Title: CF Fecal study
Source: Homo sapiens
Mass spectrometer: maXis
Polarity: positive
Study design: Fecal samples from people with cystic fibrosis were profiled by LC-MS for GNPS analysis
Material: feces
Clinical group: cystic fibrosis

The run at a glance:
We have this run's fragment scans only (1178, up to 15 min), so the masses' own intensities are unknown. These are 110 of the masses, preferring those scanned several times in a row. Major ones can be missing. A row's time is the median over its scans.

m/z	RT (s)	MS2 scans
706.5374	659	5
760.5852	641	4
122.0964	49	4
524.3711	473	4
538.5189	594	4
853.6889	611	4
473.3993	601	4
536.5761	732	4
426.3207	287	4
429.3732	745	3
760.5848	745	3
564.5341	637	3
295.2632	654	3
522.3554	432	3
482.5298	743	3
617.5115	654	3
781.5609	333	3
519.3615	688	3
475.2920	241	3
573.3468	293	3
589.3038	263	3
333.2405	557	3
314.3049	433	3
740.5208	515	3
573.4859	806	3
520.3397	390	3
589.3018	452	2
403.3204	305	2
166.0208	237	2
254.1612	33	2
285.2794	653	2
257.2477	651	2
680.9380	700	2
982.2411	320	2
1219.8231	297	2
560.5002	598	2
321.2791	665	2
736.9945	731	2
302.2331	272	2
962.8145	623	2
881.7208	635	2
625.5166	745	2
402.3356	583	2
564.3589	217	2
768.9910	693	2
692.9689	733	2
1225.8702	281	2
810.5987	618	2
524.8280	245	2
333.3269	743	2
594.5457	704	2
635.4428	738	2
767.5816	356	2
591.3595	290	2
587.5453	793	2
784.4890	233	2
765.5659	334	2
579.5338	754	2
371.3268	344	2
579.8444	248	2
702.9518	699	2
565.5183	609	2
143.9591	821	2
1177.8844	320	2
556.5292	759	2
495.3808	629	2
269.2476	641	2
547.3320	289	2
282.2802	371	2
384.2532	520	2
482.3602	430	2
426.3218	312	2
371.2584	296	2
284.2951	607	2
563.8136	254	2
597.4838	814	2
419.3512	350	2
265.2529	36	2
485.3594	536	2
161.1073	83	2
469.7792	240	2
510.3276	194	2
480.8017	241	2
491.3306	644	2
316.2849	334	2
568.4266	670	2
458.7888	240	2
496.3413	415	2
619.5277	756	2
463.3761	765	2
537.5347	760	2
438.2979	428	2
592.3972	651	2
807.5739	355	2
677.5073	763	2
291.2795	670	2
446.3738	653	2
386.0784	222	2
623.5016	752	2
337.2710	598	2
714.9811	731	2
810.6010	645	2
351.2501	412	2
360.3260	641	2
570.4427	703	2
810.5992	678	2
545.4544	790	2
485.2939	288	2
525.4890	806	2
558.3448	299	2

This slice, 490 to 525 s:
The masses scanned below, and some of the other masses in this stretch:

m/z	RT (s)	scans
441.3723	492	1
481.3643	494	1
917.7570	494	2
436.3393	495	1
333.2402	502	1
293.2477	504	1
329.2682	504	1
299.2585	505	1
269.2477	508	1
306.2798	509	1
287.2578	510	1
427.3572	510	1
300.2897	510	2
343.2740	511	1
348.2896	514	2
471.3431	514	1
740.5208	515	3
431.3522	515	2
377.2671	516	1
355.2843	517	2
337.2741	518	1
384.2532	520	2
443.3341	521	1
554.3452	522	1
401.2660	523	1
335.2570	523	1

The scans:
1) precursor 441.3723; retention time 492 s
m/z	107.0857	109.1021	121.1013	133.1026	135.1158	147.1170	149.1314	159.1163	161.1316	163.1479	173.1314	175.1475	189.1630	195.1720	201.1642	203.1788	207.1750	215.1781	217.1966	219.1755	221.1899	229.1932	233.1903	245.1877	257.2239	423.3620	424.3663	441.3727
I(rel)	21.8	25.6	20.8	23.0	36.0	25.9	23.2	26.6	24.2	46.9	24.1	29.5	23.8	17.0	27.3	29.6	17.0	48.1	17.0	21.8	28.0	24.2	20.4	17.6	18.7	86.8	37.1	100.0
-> The ion is C30H49O2+.
Annotated peaks: 107.0857 C8H11+; 109.1021 C8H13+; 121.1013 C9H13+; 135.1158 C10H15+; 147.1170 C11H15+; 159.1163 C12H15+; 161.1316 C12H17+; 163.1479 C12H19+; 173.1314 C13H17+; 175.1475 C13H19+; 189.1630 C14H21+; 201.1642 C15H21+; 203.1788 C15H23+; 207.1750 C14H23O+; 215.1781 C16H23+; 219.1755 C15H23O+; 221.1899 C15H25O+; 233.1903 C16H25O+; 423.3620 C30H47O+ (loss of H2O); 441.3727 precursor

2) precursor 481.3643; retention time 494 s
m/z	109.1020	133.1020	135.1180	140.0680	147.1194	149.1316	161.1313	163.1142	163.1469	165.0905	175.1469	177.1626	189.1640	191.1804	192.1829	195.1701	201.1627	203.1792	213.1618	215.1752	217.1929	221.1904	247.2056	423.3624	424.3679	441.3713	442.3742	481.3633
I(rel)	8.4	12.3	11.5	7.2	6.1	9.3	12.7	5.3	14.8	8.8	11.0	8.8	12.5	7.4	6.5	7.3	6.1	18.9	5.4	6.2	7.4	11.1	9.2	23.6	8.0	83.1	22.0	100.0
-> Ion C30H50NaO3+, likely [M+Na]+ of C30H50O3; structure open.
Annotated peaks: 109.1020 C8H13+; 133.1020 C10H13+; 149.1316 C11H17+; 165.0905 C10H13O2+; 175.1469 C13H19+; 177.1626 C13H21+; 189.1640 C14H21+; 191.1804 C14H23+; 201.1627 C15H21+; 203.1792 C15H23+; 221.1904 C15H25O+; 247.2056 C17H27O+; 423.3624 C30H47O+; 481.3633 precursor

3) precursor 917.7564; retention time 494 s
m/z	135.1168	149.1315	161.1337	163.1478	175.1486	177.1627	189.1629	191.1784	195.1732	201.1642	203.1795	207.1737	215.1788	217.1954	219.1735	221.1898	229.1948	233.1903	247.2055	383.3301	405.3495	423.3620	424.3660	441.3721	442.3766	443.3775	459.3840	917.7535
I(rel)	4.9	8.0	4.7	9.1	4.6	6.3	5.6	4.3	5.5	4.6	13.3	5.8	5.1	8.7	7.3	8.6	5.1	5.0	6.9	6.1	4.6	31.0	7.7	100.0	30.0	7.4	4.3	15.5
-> Elutes with scan 2, and together they fit one molecule, C30H50O3, as [M+Na]+ there and [2M+H]+ here. That would make the ion C60H101O6+.
Annotated peaks: 135.1168 C10H15+; 149.1315 C11H17+; 163.1478 C12H19+; 175.1486 C13H19+; 177.1627 C13H21+; 189.1629 C14H21+; 191.1784 C14H23+; 195.1732 C13H23O+; 201.1642 C15H21+; 203.1795 C15H23+; 207.1737 C14H23O+; 215.1788 C16H23+; 217.1954 C16H25+; 219.1735 C15H23O+; 221.1898 C15H25O+; 229.1948 C17H25+; 233.1903 C16H25O+; 247.2055 C17H27O+; 383.3301 C27H43O+; 405.3495 C30H45+; 423.3620 C30H47O+; 441.3721 C30H49O2+; 459.3840 C30H51O3+; 917.7535 precursor

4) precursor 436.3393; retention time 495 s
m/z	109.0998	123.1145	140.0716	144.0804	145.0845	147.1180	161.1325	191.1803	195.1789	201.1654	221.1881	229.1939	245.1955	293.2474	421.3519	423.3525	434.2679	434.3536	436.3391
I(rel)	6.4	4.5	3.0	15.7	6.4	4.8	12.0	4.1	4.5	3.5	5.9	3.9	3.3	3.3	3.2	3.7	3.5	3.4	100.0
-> Low-mass fragments fit 161.1325 C12H17+, 144.0804 C10H10N+. No formula scored well. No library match.

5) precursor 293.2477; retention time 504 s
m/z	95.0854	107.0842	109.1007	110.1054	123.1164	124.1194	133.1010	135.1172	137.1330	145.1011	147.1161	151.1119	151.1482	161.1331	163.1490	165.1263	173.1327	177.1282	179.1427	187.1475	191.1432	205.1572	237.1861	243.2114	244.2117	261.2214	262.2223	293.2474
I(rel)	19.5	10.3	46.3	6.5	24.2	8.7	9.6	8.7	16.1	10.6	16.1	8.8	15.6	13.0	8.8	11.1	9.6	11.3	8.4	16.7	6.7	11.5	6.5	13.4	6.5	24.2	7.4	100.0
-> The ion is C19H33O2+.
Annotated peaks: 95.0854 C7H11+ (loss of C12H22O2); 109.1007 C8H13+ (loss of C11H20O2); 123.1164 C9H15+ (loss of C10H18O2); 133.1010 C10H13+ (loss of C9H20O2); 135.1172 C10H15+ (loss of C9H18O2); 137.1330 C10H17+ (loss of C9H16O2); 145.1011 C11H13+; 147.1161 C11H15+ (loss of C8H18O2); 151.1119 C10H15O+ (loss of C9H18O); 151.1482 C11H19+ (loss of C8H14O2); 161.1331 C12H17+ (loss of C7H16O2); 163.1490 C12H19+ (loss of C7H14O2); 165.1263 C11H17O+ (loss of C8H16O); 177.1282 C12H17O+ (loss of C7H16O); 179.1427 C12H19O+ (loss of C7H14O); 191.1432 C13H19O+ (loss of C6H14O); 237.1861 C15H25O2+ (loss of C4H8); 243.2114 C18H27+; 261.2214 C18H29O+ (loss of CH4O); 293.2474 precursor

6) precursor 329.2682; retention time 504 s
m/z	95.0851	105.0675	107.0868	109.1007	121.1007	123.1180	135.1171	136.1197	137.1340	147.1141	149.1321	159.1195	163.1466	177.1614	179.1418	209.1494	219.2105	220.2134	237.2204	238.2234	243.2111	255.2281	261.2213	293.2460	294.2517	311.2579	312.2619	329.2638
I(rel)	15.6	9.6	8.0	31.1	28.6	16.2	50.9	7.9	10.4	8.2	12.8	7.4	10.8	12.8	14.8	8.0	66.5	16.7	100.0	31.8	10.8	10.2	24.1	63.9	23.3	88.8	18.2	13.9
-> A weak lead: MG 16:1, C19H36O4, [M+H]+.
Annotated peaks: 95.0851 C7H11+; 109.1007 C8H13+; 121.1007 C9H13+; 135.1171 C10H15+; 149.1321 C11H17+; 219.2105 C16H27+; 237.2204 C16H29O+ (loss of C3H8O3); 243.2111 C18H27+; 261.2213 C18H29O+; 293.2460 C19H33O2+ (loss of 2 H2O); 311.2579 C19H35O3+ (loss of H2O)

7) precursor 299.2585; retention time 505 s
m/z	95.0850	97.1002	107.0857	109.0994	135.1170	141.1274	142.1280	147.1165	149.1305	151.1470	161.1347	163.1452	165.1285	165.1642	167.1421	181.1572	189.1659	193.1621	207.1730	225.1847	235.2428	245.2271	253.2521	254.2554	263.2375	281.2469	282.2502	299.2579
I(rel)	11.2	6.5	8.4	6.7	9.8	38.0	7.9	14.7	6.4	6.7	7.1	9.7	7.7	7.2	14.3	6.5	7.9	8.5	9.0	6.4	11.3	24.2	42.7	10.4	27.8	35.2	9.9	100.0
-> The ion is C18H35O3+.
Annotated peaks: 95.0850 C7H11+; 97.1002 C7H13+; 107.0857 C8H11+; 135.1170 C10H15+; 141.1274 C9H17O+ (loss of C9H18O2); 147.1165 C11H15+; 165.1642 C12H21+ (loss of C6H14O3); 167.1421 C11H19O+ (loss of C7H16O2); 225.1847 C14H25O2+ (loss of C4H10O); 235.2428 C17H31+ (loss of CH2O2 + H2O); 245.2271 C18H29+ (loss of 3 H2O); 253.2521 C17H33O+ (loss of CH2O2); 263.2375 C18H31O+ (loss of 2 H2O); 281.2469 C18H33O2+ (loss of H2O); 299.2579 precursor

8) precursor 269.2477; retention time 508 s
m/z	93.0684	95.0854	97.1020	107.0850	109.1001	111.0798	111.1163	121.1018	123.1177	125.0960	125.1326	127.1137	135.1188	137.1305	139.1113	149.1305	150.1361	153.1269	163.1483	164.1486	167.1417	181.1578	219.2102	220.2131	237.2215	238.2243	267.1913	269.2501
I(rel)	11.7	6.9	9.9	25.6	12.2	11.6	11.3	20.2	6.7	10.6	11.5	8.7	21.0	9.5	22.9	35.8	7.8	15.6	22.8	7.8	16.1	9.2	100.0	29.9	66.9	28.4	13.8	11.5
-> The ion is C17H33O2+. Class: Fatty Acyls.
Annotated peaks: 95.0854 C7H11+ (loss of C10H22O2); 97.1020 C7H13+ (loss of C10H20O2); 107.0850 C8H11+; 109.1001 C8H13+ (loss of C9H20O2); 111.0798 C7H11O+ (loss of C10H22O); 111.1163 C8H15+ (loss of C9H18O2); 121.1018 C9H13+; 123.1177 C9H15+ (loss of C8H18O2); 125.0960 C8H13O+ (loss of C9H20O); 125.1326 C9H17+ (loss of C8H16O2); 139.1113 C9H15O+ (loss of C8H18O); 153.1269 C10H17O+ (loss of C7H16O); 181.1578 C12H21O+ (loss of C5H12O); 219.2102 C16H27+; 237.2215 C16H29O+ (loss of CH4O); 269.2501 precursor

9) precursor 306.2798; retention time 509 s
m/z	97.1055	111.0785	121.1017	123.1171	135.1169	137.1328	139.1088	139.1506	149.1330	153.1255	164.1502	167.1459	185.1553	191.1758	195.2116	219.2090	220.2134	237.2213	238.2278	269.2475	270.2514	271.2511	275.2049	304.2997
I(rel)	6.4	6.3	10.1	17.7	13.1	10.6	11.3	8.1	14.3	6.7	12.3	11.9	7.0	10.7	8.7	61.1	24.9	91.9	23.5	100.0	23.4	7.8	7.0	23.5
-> Low-mass fragments fit 149.1330 C11H17+, 137.1328 C10H17+, 135.1169 C10H15+, 123.1171 C9H15+, 121.1017 C9H13+. No formula scored well. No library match.

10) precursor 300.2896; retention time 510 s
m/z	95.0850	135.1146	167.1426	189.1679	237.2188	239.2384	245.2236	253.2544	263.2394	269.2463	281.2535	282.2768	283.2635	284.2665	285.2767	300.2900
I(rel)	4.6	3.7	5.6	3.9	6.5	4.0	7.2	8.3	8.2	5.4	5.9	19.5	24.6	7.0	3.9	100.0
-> The ion is C18H38NO2+.

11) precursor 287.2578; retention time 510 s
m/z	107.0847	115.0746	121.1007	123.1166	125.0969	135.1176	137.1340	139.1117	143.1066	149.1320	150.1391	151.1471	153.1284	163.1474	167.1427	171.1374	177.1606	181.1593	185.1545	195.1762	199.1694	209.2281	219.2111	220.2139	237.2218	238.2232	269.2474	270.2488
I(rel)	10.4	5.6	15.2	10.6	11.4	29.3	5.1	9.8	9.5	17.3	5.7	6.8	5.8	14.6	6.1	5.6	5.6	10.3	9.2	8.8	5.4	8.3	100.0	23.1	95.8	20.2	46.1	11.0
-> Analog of Methyl 12-hydroxyoctadecanoate (CCCCCCC(O)CCCCCCCCCCC(=O)OC); mass difference -28.0313, -C2H4. 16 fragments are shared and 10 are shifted. Likely C17H34O3, observed as [M+H]+. The formula is firmer than the structure.
Annotated peaks: 107.0847 C8H11+; 115.0746 C6H11O2+ (loss of C11H24O); 121.1007 C9H13+; 123.1166 C9H15+; 125.0969 C8H13O+; 135.1176 C10H15+; 139.1117 C9H15O+; 143.1066 C8H15O2+ (loss of C9H20O); 149.1320 C11H17+; 151.1471 C11H19+; 171.1374 C10H19O2+ (loss of C7H16O); 185.1545 C11H21O2+ (loss of C6H14O); 199.1694 C12H23O2+ (loss of C5H12O); 219.2111 C16H27+; 237.2218 C16H29O+; 269.2474 C17H33O2+ (loss of H2O)

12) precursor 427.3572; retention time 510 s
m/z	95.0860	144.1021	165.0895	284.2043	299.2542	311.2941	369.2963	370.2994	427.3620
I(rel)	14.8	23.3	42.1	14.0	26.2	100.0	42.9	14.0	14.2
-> The ion is C29H47O2+. This scan alone may not settle the call.

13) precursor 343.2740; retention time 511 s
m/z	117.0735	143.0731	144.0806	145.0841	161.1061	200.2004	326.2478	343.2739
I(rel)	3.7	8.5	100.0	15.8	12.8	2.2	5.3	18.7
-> Neutral formula C22H34N2O ([M+H]+); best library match tryptamine-C12:0, SMILES C(CCCCCCCCC)CC(=O)NCCc1c[nH]c2ccccc12. The spectrum does not place double bonds or branches.
Annotated peaks: 144.0806 C10H10N+ (loss of C12H25NO); 200.2004 C12H26NO+ (loss of C10H9N); 326.2478 C22H32NO+ (loss of NH3); 343.2739 precursor

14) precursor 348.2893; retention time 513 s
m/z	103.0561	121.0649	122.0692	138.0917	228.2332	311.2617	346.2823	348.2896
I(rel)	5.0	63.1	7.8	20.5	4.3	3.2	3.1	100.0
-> The ion is C22H38NO2+. Class: Phenols.
Annotated peaks: 121.0649 C8H9O+; 138.0917 C8H12NO+; 228.2332 C14H30NO+ (loss of C8H8O)

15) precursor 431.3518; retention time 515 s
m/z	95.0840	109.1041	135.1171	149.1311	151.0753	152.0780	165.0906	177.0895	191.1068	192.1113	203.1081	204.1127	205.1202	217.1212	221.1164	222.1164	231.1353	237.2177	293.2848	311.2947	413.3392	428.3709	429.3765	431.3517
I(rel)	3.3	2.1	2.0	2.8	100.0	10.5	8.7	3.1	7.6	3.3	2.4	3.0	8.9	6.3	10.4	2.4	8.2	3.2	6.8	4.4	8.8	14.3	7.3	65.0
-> Ion C28H47O3+, likely [M+H]+ of C28H46O3; structure open. Class: Prenol lipids.
Structure candidates for C28H46O3 [M+H]+, most likely first: 8% Cc1c(O)cc2c(c1C)OC(C)(C(=O)CCC(C)CCCC(C)CCCC(C)C)CC2 (in silico); 4% Cc1c(O)cc2c(c1C)OC(C)(CCCC(C)CCCC(C)CCCC(C)C)CC2=O; 88% something else
Annotated peaks: 151.0753 C9H11O2+; 165.0906 C10H13O2+; 191.1068 C12H15O2+; 217.1212 C14H17O2+; 221.1164 C13H17O3+; 293.2848 C20H37O+ (loss of C8H10O2); 311.2947 C20H39O2+ (loss of C8H8O); 413.3392 C28H45O2+ (loss of H2O); 431.3517 precursor

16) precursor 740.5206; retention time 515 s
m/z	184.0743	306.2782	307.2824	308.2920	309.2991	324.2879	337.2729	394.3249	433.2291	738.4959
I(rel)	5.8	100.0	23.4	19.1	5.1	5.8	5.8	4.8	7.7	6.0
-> Tentatively LNAPE 18:2/N-18:2, CCCCCC=CCC=CCCCCCCCC(=O)NCCOP(=O)(O)OCC(O)COC(=O)CCCCCCCC=CCC=CCCCCC or a related isomer (C41H74NO8P, [M+H]+).
Annotated peaks: 184.0743 C5H15NO4P+; 306.2782 C20H36NO+; 324.2879 C20H38NO2+; 337.2729 C21H37O3+

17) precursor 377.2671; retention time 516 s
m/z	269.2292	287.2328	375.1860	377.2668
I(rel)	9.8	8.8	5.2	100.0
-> Tentative composition C21H38NaO4+. This scan alone may not settle the call.

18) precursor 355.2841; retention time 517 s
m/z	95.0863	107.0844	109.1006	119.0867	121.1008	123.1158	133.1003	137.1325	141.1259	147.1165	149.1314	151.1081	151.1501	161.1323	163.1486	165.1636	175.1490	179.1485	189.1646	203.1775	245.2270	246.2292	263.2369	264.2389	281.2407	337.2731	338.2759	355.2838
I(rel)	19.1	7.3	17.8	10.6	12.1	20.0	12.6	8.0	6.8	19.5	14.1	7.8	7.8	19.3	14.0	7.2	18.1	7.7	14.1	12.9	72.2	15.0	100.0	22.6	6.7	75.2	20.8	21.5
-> Ion C21H39O4+, likely [M+H]+ of C21H38O4; structure open.
Annotated peaks: 95.0863 C7H11+; 109.1006 C8H13+; 121.1008 C9H13+; 123.1158 C9H15+; 133.1003 C10H13+; 137.1325 C10H17+; 147.1165 C11H15+; 149.1314 C11H17+; 161.1323 C12H17+; 163.1486 C12H19+ (loss of C9H20O4); 165.1636 C12H21+ (loss of C9H18O4); 175.1490 C13H19+; 189.1646 C14H21+; 245.2270 C18H29+; 263.2369 C18H31O+ (loss of C3H8O3); 337.2731 C21H37O3+ (loss of H2O); 355.2838 precursor

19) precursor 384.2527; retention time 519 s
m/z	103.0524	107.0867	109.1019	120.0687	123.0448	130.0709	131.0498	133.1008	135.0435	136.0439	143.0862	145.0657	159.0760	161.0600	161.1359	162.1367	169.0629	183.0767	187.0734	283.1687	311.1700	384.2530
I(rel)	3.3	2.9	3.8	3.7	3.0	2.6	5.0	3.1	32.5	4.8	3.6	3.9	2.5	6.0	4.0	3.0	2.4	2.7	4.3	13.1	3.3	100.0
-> The ion is C24H34NO3+. Class: Benzodioxoles.
Annotated peaks: 109.1019 C8H13+; 123.0448 C7H7O2+; 131.0498 C9H7O+; 133.1008 C10H13+; 135.0435 C8H7O2+; 143.0862 C11H11+; 145.0657 C10H9O+; 161.0600 C10H9O2+; 283.1687 C19H23O2+ (loss of C5H11NO); 384.2530 precursor

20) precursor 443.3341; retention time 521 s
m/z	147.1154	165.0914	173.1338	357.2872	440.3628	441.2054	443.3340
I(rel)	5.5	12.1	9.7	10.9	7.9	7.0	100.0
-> Tentative composition C29H44FO2+.

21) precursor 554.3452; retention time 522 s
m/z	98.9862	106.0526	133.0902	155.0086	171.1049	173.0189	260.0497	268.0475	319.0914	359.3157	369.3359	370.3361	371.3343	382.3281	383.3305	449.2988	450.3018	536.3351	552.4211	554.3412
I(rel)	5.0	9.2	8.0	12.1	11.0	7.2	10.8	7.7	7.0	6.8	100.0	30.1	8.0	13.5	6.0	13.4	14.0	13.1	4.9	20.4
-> Likely the lipid LPS 20:0 (C26H52NO9P, [M+H]+).
Annotated peaks: 171.1049 C12H13N+•; 359.3157 C21H43O4+ (loss of C5H10NO5P); 369.3359 C23H45O3+ (loss of C3H8NO6P); 536.3351 C26H51NO8P+ (loss of H2O); 554.3412 precursor

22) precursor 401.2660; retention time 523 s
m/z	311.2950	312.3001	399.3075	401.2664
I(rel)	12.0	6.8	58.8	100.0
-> Tentative composition C23H38NaO4+. This scan alone may not settle the call.

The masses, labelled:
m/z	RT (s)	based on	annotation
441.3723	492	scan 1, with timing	probably [M+H-H2O]+ of the molecule that gives 481.3643 (C30H50O3)
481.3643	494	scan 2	probably C30H50O3 [M+Na]+
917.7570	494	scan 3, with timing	probably [2M+H]+ of the molecule that gives 481.3643 (C30H50O3)
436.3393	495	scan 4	no label
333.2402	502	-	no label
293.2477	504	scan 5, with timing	probably [M+H-2H2O]+ of the molecule that gives 329.2682 (tentatively MG 16:1)
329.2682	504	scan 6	tentatively MG 16:1, C19H36O4 [M+H]+
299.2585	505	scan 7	C18H35O3+
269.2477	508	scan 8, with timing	probably [M+H-H2O]+ of the molecule that gives 287.2578 (C17H34O3)
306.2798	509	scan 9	no label
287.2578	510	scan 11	probably C17H34O3 [M+H]+
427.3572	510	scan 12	probably C29H47O2+
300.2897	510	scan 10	probably C18H38NO2+
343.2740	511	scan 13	putatively tryptamine-C12:0 or an isomer, C22H34N2O [M+H]+
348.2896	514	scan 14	C22H38NO2+
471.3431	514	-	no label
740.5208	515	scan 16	tentatively LNAPE 18:2/N-18:2 or an isomer, C41H74NO8P [M+H]+
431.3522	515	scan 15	probably C28H46O3 [M+H]+
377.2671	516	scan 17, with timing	probably [M+Na]+ of the molecule that gives 355.2843 (C21H38O4)
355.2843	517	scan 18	probably C21H38O4 [M+H]+
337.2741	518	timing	probably [M+H-H2O]+ of the molecule that gives 355.2843 (C21H38O4)
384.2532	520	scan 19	C24H34NO3+
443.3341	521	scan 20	tentatively C29H44FO2+
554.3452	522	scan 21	likely LPS 20:0, C26H52NO9P [M+H]+
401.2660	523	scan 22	tentatively C23H38NaO4+
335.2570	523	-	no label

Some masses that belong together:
- At 494 s, 3 masses probably come from one molecule, C30H50O3: 481.3643 [M+Na]+, 441.3723 [M+H-H2O]+ and 917.7570 [2M+H]+.
- At 504 s, 2 masses probably come from one molecule, tentatively MG 16:1 (C19H36O4): 329.2682 [M+H]+ and 293.2477 [M+H-2H2O]+.
- At 510 s, 2 masses probably come from one molecule, C17H34O3: 287.2578 [M+H]+ and 269.2477 [M+H-H2O]+.
- At 517 s, 3 masses probably come from one molecule, C21H38O4: 355.2843 [M+H]+, 377.2671 [M+Na]+ and 337.2741 [M+H-H2O]+.